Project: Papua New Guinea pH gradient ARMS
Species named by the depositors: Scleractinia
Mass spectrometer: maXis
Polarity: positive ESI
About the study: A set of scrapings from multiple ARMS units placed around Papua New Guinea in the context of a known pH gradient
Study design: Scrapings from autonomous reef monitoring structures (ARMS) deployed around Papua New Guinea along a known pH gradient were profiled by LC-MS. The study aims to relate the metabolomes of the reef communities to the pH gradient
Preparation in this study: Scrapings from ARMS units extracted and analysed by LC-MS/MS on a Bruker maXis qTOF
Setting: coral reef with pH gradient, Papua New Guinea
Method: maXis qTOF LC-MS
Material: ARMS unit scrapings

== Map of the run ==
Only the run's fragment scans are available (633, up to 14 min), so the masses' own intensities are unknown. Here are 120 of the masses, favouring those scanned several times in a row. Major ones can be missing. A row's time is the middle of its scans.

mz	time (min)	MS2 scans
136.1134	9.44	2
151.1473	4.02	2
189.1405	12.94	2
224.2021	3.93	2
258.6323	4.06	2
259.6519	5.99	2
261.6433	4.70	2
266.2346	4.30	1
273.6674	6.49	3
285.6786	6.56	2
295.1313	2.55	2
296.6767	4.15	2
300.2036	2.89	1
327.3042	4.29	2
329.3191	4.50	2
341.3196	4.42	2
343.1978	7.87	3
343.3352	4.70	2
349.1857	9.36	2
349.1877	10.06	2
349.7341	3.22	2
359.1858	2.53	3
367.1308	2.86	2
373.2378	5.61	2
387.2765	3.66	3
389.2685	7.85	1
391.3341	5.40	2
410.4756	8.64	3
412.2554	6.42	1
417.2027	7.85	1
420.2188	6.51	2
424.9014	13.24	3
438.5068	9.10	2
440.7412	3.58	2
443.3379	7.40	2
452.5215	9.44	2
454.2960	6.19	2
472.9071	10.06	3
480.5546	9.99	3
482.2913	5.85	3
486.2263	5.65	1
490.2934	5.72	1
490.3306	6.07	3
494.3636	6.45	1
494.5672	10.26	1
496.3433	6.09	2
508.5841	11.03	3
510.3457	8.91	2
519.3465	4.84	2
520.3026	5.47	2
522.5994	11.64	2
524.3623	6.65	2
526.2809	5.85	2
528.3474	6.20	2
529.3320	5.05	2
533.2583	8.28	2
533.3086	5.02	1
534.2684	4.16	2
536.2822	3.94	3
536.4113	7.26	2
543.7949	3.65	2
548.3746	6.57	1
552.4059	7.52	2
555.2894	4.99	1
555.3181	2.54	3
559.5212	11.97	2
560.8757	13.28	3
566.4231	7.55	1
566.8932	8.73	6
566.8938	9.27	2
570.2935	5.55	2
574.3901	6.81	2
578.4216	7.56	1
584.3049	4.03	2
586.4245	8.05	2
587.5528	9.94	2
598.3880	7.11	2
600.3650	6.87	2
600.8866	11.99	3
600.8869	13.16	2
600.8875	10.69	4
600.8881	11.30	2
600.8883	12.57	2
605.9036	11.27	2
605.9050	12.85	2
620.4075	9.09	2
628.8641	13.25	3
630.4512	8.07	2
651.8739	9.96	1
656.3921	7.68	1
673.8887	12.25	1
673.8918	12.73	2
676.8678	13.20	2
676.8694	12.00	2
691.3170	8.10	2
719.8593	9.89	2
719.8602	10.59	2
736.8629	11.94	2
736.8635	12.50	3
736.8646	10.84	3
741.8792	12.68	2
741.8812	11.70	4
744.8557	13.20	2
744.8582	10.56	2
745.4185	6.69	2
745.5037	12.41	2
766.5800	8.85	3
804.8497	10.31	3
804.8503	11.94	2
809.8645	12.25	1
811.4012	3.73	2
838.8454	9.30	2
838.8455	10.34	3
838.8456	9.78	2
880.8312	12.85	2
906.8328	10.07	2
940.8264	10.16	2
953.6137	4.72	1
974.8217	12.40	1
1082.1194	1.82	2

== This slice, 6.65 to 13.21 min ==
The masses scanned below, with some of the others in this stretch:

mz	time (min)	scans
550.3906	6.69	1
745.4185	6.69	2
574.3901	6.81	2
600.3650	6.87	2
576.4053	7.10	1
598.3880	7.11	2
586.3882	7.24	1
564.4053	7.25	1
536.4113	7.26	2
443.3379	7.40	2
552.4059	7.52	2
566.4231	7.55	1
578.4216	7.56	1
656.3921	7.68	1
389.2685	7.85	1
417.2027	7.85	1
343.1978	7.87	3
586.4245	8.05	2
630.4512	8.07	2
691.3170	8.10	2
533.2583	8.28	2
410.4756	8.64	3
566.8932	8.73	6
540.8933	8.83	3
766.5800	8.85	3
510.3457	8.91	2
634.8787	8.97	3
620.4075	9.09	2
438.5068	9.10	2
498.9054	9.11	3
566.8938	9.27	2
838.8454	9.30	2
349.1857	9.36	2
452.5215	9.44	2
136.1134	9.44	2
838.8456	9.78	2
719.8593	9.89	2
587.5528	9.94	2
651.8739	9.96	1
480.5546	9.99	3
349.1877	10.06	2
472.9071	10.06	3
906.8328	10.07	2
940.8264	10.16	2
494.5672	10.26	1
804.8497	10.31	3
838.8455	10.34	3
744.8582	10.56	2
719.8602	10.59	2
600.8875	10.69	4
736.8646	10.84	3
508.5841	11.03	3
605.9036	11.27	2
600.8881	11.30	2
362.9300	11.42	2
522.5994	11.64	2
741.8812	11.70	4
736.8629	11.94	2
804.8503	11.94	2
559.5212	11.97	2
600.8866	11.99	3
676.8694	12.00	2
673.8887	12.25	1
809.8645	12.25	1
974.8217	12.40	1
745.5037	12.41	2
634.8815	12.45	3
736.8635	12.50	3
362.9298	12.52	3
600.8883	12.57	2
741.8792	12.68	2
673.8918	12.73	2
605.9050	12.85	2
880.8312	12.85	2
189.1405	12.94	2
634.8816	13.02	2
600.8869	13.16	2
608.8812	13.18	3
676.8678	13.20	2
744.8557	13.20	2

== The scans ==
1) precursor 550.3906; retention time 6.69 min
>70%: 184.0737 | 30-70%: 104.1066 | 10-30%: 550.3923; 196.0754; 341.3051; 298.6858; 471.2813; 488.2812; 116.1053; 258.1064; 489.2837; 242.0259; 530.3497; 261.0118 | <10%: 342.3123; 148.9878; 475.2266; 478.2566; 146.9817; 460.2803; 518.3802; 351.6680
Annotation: Best ion formula, uncertain: C28H57NO7P+. Confidence 0.83. Class: Glycerophospholipids.
Peak assignments:
341.3051 C21H41O3+
196.0754 C13H10NO+
116.1053 C6H14NO+
104.1066 C5H14NO+

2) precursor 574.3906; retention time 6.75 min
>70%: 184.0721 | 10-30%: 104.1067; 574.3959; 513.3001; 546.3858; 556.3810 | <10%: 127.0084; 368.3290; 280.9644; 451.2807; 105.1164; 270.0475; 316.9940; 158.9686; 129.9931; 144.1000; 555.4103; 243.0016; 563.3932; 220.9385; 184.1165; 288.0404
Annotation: Likely formula C30H58NO8P ([M+H-H2O]+, ion C30H57NO7P+). Confidence 0.75.
Peak assignments:
556.3810 C30H55NO6P+
546.3858 C29H57NO6P+
451.2807 C22H44O7P+
184.0721 C5H15NO4P+
158.9686 CH4O7P+
144.1000 C7H14NO2+
104.1067 C5H14NO+

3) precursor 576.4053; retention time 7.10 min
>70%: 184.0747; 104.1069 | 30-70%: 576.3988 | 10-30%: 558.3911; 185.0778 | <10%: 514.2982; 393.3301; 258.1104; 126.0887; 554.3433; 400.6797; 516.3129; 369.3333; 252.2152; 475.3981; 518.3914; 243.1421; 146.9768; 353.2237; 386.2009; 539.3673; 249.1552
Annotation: Likely the lipid LPC 22:2 (C30H58NO7P, [M+H]+). Confidence 0.75.
Peak assignments:
576.3988 precursor
558.3911 C30H57NO6P+
518.3914 C28H57NO5P+
369.3333 C23H45O3+
104.1069 C5H14NO+

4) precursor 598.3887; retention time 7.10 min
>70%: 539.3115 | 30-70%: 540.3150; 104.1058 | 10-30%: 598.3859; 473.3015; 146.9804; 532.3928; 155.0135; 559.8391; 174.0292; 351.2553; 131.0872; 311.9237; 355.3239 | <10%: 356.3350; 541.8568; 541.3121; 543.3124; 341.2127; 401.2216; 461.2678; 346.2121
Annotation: Comes out with scan 3, and the two masses fit one molecule, C30H58NO7P, as [M+H]+ there and [M+Na]+ here. A weak lead: LPC 22:2, C30H58NO7P, [M+Na]+. Another ion of the same compound would help confirm this. Confidence 0.51.
Peak assignments:
598.3859 precursor
539.3115 C27H49NaO7P+
355.3239 C22H43O3+
351.2553 C21H35O4+
146.9804 C2H5NaO4P+
104.1058 C5H14NO+

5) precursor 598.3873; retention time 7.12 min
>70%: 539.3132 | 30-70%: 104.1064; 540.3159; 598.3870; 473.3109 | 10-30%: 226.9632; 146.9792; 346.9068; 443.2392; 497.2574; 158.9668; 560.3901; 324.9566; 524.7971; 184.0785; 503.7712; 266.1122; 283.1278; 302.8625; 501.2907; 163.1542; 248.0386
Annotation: Comes out with scan 3, and the two masses fit one molecule, C30H58NO7P, as [M+H]+ there and [M+Na]+ here. Likely the lipid LPC 22:2 (C30H58NO7P, [M+Na]+). Another ion of the same compound would help confirm this. Confidence 0.70.
Peak assignments:
598.3870 precursor
539.3132 C27H49NaO7P+
497.2574 C24H43NaO7P+
104.1064 C5H14NO+

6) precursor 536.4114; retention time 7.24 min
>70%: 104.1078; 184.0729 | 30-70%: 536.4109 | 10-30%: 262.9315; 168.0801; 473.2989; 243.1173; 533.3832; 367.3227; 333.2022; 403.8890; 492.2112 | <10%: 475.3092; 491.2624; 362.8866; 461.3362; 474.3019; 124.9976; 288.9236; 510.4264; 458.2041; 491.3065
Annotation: A weak lead: LPC O-20:1, C28H58NO6P, [M+H]+. Confidence 0.58.
Peak assignments:
536.4109 precursor
461.3362 C25H50O5P+
184.0729 C5H15NO4P+
168.0801 C12H10N+
124.9976 C2H6O4P+
104.1078 C5H14NO+

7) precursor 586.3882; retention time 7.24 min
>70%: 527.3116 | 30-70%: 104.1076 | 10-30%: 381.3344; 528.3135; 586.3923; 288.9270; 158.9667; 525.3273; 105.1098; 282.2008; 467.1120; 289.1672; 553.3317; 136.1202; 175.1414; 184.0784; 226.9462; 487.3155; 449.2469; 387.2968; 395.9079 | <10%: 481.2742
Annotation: A weak lead: LPC 21:1, C29H58NO7P, [M+Na]+. Another ion of the same compound would help confirm this. Confidence 0.57.
Peak assignments:
527.3116 C26H49NaO7P+
525.3273 C27H51NaO6P+
282.2008 C14H29NNaO3+
104.1076 C5H14NO+

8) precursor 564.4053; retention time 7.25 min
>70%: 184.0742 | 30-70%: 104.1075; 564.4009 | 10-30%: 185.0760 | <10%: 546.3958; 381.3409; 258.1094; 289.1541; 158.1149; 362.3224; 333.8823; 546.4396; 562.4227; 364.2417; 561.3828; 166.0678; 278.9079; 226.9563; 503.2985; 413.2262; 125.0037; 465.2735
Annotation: Appears at about the same time as scan 7, and together they fit one molecule, C29H58NO7P, as [M+Na]+ there and [M+H]+ here. Likely the lipid LPC 21:1 (C29H58NO7P, [M+H]+). Confidence 0.79.
Peak assignments:
564.4009 precursor
546.3958 C29H57NO6P+
362.3224 C20H44NO4+
289.1541 C14H26O4P+
104.1075 C5H14NO+

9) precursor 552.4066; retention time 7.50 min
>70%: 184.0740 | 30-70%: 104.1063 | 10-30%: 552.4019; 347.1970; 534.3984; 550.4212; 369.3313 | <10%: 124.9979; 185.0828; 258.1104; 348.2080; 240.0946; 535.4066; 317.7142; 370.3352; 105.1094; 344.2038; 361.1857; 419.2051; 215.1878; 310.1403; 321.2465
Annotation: A weak lead: LPC 20:0, C28H58NO7P, [M+H]+. Confidence 0.58.
Peak assignments:
552.4019 precursor
310.1403 C12H25NO6P+
124.9979 C2H6O4P+
104.1063 C5H14NO+

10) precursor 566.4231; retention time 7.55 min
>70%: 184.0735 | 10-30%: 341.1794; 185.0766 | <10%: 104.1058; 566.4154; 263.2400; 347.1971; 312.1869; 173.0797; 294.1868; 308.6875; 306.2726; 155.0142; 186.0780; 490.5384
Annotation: A weak lead: LPC 21:0 or its isomer PC O-21:0, C29H60NO7P, [M+H]+. A better scan would help confirm this. Confidence 0.53.
Peak assignments:
566.4154 precursor
104.1058 C5H14NO+

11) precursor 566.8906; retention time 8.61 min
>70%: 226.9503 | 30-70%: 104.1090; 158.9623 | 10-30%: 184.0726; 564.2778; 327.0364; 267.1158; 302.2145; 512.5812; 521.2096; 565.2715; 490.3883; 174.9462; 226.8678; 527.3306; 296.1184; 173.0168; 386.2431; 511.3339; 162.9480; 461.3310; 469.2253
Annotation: Likely salt cluster ion. A better scan would help confirm this. Confidence 0.83.

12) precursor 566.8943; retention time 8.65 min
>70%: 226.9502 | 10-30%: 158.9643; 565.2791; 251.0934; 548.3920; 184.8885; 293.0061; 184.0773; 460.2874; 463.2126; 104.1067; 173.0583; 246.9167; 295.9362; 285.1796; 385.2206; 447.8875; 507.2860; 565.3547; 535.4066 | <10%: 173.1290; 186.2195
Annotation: Reads as salt cluster ion (C8O8F12Na5+). A better scan would help confirm this. Confidence 0.69.

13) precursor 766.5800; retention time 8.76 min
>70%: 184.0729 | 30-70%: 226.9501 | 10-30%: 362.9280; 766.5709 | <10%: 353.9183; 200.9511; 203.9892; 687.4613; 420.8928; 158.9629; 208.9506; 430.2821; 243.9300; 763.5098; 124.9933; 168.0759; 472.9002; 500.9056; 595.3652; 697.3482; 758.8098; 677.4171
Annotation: Best ion formula, uncertain: C44H81NO7P+. Confidence 0.75. Class: Glycerophospholipids.
Peak assignments:
766.5709 precursor
184.0729 C5H15NO4P+
168.0759 C5H15NO3P+

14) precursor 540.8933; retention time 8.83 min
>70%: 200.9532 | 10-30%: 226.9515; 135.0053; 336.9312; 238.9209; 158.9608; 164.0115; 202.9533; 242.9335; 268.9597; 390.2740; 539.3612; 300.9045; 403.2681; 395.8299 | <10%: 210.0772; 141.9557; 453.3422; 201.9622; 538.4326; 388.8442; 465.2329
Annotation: Likely inorganic or metal-containing ion. A better scan would help confirm this. Confidence 0.60.

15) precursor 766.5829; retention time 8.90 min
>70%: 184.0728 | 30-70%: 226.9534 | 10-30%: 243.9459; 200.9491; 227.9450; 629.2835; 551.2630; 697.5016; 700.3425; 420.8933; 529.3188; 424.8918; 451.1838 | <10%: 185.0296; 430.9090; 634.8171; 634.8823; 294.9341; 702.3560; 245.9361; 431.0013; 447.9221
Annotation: Best ion formula, uncertain: C44H81NO7P+. A better scan would help confirm this. Some main peaks are unassigned, so the spectrum may be mixed.

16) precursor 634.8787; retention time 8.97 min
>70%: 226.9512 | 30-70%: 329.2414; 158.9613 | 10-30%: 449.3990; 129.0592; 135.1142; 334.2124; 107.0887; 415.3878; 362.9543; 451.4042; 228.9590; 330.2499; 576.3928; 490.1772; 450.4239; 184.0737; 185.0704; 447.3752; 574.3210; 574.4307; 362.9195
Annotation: Likely salt cluster ion. A better scan would help confirm this. Confidence 0.77.

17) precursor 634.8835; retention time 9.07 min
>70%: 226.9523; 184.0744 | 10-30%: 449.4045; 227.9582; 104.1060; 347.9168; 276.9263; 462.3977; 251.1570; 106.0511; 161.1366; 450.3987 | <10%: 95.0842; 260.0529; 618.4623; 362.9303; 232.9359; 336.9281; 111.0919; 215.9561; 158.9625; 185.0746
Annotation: Likely inorganic or metal-containing ion. A better scan would help confirm this. Confidence 0.74.

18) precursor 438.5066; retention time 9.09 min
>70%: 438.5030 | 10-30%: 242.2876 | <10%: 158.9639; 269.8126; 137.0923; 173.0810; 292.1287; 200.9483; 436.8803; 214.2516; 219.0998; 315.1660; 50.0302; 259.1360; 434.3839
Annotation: Best ion formula, uncertain: C30H64N+.

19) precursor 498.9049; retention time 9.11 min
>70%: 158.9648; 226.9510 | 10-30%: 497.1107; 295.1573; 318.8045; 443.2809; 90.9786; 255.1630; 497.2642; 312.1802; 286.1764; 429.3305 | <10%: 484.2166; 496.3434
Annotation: Likely salt cluster ion. Confidence 0.80.

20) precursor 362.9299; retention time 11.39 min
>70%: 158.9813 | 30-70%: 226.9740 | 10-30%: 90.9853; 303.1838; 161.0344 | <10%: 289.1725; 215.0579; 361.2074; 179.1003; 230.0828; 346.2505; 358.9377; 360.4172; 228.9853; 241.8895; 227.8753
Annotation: Likely salt cluster ion. A better scan would help confirm this. Confidence 0.75.

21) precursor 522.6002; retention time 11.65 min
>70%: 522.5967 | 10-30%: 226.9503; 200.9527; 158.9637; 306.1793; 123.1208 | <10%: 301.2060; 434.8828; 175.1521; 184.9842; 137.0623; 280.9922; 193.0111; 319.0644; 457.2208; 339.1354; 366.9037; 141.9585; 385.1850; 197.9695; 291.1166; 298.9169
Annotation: Best ion formula, uncertain: C36H76N+. A better scan would help confirm this.

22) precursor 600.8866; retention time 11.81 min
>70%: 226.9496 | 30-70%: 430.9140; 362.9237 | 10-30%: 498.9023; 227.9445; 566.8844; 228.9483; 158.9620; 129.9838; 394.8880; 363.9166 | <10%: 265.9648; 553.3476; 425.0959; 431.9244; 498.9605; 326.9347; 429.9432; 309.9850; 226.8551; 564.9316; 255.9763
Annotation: Likely inorganic or metal-containing ion. A better scan would help confirm this. Confidence 0.70.

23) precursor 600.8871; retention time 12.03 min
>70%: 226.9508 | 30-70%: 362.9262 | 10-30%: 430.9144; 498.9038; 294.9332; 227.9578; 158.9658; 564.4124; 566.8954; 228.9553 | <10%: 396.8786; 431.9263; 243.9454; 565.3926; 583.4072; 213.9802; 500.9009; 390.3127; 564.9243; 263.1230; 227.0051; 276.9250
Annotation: Likely inorganic or metal-containing ion. A better scan would help confirm this. Confidence 0.77.

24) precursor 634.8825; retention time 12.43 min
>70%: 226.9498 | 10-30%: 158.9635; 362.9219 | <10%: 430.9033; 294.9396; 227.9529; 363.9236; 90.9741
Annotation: Likely inorganic or metal-containing ion. Confidence 0.80.

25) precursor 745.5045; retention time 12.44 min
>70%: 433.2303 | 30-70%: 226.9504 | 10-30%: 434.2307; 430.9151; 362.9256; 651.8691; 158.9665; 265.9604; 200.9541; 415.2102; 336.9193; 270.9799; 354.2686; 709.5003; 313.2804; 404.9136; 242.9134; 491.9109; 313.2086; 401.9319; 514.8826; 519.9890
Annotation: Best ion formula, uncertain: C38H75NaO10P+. A better scan would help confirm this.

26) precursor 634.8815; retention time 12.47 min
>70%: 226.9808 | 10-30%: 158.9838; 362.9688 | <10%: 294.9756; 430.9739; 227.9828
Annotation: Likely inorganic or metal-containing ion. A better scan would help confirm this. Confidence 0.78.

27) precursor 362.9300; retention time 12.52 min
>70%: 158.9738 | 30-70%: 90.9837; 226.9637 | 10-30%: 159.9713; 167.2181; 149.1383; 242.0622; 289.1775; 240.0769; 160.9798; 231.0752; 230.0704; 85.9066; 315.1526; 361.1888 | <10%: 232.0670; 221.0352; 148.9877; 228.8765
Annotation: Likely salt cluster ion. A better scan would help confirm this. Confidence 0.77.

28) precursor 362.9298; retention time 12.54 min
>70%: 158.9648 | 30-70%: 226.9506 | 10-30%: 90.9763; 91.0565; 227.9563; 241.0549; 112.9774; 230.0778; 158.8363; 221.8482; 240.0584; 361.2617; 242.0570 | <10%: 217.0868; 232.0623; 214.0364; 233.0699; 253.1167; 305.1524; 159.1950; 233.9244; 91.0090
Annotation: Likely salt cluster ion. A better scan would help confirm this. Confidence 0.74.

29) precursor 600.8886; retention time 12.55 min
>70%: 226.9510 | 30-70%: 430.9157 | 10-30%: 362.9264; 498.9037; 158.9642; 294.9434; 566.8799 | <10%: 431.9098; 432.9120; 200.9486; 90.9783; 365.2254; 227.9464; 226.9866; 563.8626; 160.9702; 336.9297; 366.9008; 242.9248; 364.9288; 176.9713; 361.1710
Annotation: Likely inorganic or metal-containing ion. A better scan would help confirm this. Confidence 0.76.

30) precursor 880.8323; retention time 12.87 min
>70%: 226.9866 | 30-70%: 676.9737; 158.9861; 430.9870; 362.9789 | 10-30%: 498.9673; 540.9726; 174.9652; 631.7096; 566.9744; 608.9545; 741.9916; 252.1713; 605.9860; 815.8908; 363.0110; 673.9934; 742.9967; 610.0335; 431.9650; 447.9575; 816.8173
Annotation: Best ion formula, uncertain: C55H110NO6+. Some main peaks are unassigned, so the spectrum may be mixed.

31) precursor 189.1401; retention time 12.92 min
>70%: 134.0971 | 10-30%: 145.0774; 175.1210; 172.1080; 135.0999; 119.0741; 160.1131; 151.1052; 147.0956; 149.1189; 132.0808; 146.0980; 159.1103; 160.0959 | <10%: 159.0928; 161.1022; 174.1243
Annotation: Best ion formula, uncertain: C12H17N2+. Confidence 0.79.
Possible structures for C12H16N2 [M+H]+ (probability):
Ipidacrine, Nc1c2c(nc3c1CCC3)CCCC2 34%
Cc1ccc(C)c2c1N1CCN2CC1 3%
other 63%
Peak assignments:
175.1210 C11H15N2+
160.1131 C11H14N+
159.0928 C10H11N2+
145.0774 C9H9N2+
134.0971 C9H12N+
132.0808 C9H10N+

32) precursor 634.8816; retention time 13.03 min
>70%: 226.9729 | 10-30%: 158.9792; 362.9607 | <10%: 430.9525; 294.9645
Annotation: Likely inorganic or metal-containing ion. Confidence 0.80.

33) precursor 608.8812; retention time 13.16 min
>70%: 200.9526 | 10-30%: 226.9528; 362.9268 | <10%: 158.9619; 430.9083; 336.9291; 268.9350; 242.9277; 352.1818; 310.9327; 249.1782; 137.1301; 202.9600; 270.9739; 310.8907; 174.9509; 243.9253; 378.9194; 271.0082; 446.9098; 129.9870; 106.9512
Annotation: Likely inorganic or metal-containing ion. A better scan would help confirm this. Confidence 0.75.

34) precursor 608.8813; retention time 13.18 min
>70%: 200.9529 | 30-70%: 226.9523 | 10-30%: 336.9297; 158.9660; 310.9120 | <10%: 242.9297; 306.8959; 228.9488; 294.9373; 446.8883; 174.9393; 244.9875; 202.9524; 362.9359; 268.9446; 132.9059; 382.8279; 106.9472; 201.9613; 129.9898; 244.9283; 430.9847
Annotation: Likely inorganic or metal-containing ion. A better scan would help confirm this. Confidence 0.75.

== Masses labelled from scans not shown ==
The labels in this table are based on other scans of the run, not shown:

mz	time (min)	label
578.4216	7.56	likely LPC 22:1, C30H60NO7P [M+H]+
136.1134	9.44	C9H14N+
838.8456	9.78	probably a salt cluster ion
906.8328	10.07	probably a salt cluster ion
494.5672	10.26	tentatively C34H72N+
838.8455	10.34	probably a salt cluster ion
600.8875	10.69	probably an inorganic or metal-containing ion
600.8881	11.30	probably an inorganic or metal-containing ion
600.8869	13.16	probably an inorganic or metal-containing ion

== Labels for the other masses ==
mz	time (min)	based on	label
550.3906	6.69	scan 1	tentatively C28H57NO7P+
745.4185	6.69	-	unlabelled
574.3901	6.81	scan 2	probably C30H58NO8P [M+H-H2O]+
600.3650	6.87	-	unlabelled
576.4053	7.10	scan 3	likely LPC 22:2, C30H58NO7P [M+H]+
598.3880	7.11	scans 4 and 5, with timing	probably [M+Na]+ of the molecule that gives 576.4053 (likely LPC 22:2)
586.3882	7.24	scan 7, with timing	probably [M+Na]+ of the molecule that gives 564.4053 (likely LPC 21:1)
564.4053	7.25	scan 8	likely LPC 21:1, C29H58NO7P [M+H]+
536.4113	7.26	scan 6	tentatively LPC O-20:1, C28H58NO6P [M+H]+
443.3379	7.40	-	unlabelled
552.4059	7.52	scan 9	tentatively LPC 20:0, C28H58NO7P [M+H]+
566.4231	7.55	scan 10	tentatively LPC 21:0 or its isomer PC O-21:0, C29H60NO7P [M+H]+
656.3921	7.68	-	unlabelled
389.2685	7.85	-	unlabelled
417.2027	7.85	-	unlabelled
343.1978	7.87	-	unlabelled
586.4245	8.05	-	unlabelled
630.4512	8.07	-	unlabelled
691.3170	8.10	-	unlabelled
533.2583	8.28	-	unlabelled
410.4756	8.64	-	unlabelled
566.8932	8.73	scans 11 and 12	probably a salt cluster ion
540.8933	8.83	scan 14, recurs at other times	probably an inorganic or metal-containing ion (perhaps background, or a peak's tail)
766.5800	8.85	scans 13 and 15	tentatively C44H81NO7P+
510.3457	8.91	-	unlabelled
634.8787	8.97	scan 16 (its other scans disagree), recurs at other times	probably a salt cluster ion (perhaps background, or a peak's tail)
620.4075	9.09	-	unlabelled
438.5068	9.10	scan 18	tentatively C30H64N+
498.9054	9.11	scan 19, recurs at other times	probably a salt cluster ion (perhaps background, or a peak's tail)
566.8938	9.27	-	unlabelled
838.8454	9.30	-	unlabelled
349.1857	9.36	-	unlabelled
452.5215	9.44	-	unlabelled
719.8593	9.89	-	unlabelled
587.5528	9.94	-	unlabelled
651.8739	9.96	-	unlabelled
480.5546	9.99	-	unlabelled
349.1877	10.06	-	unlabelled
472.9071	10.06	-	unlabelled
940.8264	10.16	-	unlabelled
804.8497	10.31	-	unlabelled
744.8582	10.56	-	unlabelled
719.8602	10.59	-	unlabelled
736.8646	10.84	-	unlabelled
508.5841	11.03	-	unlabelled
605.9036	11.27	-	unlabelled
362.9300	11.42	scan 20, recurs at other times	probably a salt cluster ion (perhaps background, or a peak's tail)
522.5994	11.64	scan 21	tentatively C36H76N+
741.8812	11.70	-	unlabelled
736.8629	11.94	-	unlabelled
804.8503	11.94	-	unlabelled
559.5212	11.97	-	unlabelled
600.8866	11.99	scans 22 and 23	probably an inorganic or metal-containing ion
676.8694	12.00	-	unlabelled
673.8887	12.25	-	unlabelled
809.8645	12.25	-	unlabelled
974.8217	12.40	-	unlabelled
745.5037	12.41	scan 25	tentatively C38H75NaO10P+
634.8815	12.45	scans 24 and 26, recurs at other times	probably an inorganic or metal-containing ion (perhaps background, or a peak's tail)
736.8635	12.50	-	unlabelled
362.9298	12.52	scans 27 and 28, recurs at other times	probably a salt cluster ion (perhaps background, or a peak's tail)
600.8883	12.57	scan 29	probably an inorganic or metal-containing ion
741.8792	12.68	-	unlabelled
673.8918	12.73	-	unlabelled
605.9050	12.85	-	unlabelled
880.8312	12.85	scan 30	tentatively C55H110NO6+ (the spectrum may be mixed)
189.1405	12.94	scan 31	tentatively C12H17N2+
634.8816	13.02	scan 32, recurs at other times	probably an inorganic or metal-containing ion (perhaps background, or a peak's tail)
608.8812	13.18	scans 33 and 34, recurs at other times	probably an inorganic or metal-containing ion (perhaps background, or a peak's tail)
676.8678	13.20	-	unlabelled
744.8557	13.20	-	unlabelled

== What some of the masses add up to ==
- At 7.10 min, 2 masses probably come from one molecule, likely LPC 22:2 (C30H58NO7P): 576.4053 [M+H]+ and 598.3880 [M+Na]+.
- At 7.25 min, 2 masses probably come from one molecule, likely LPC 21:1 (C29H58NO7P): 564.4053 [M+H]+ and 586.3882 [M+Na]+.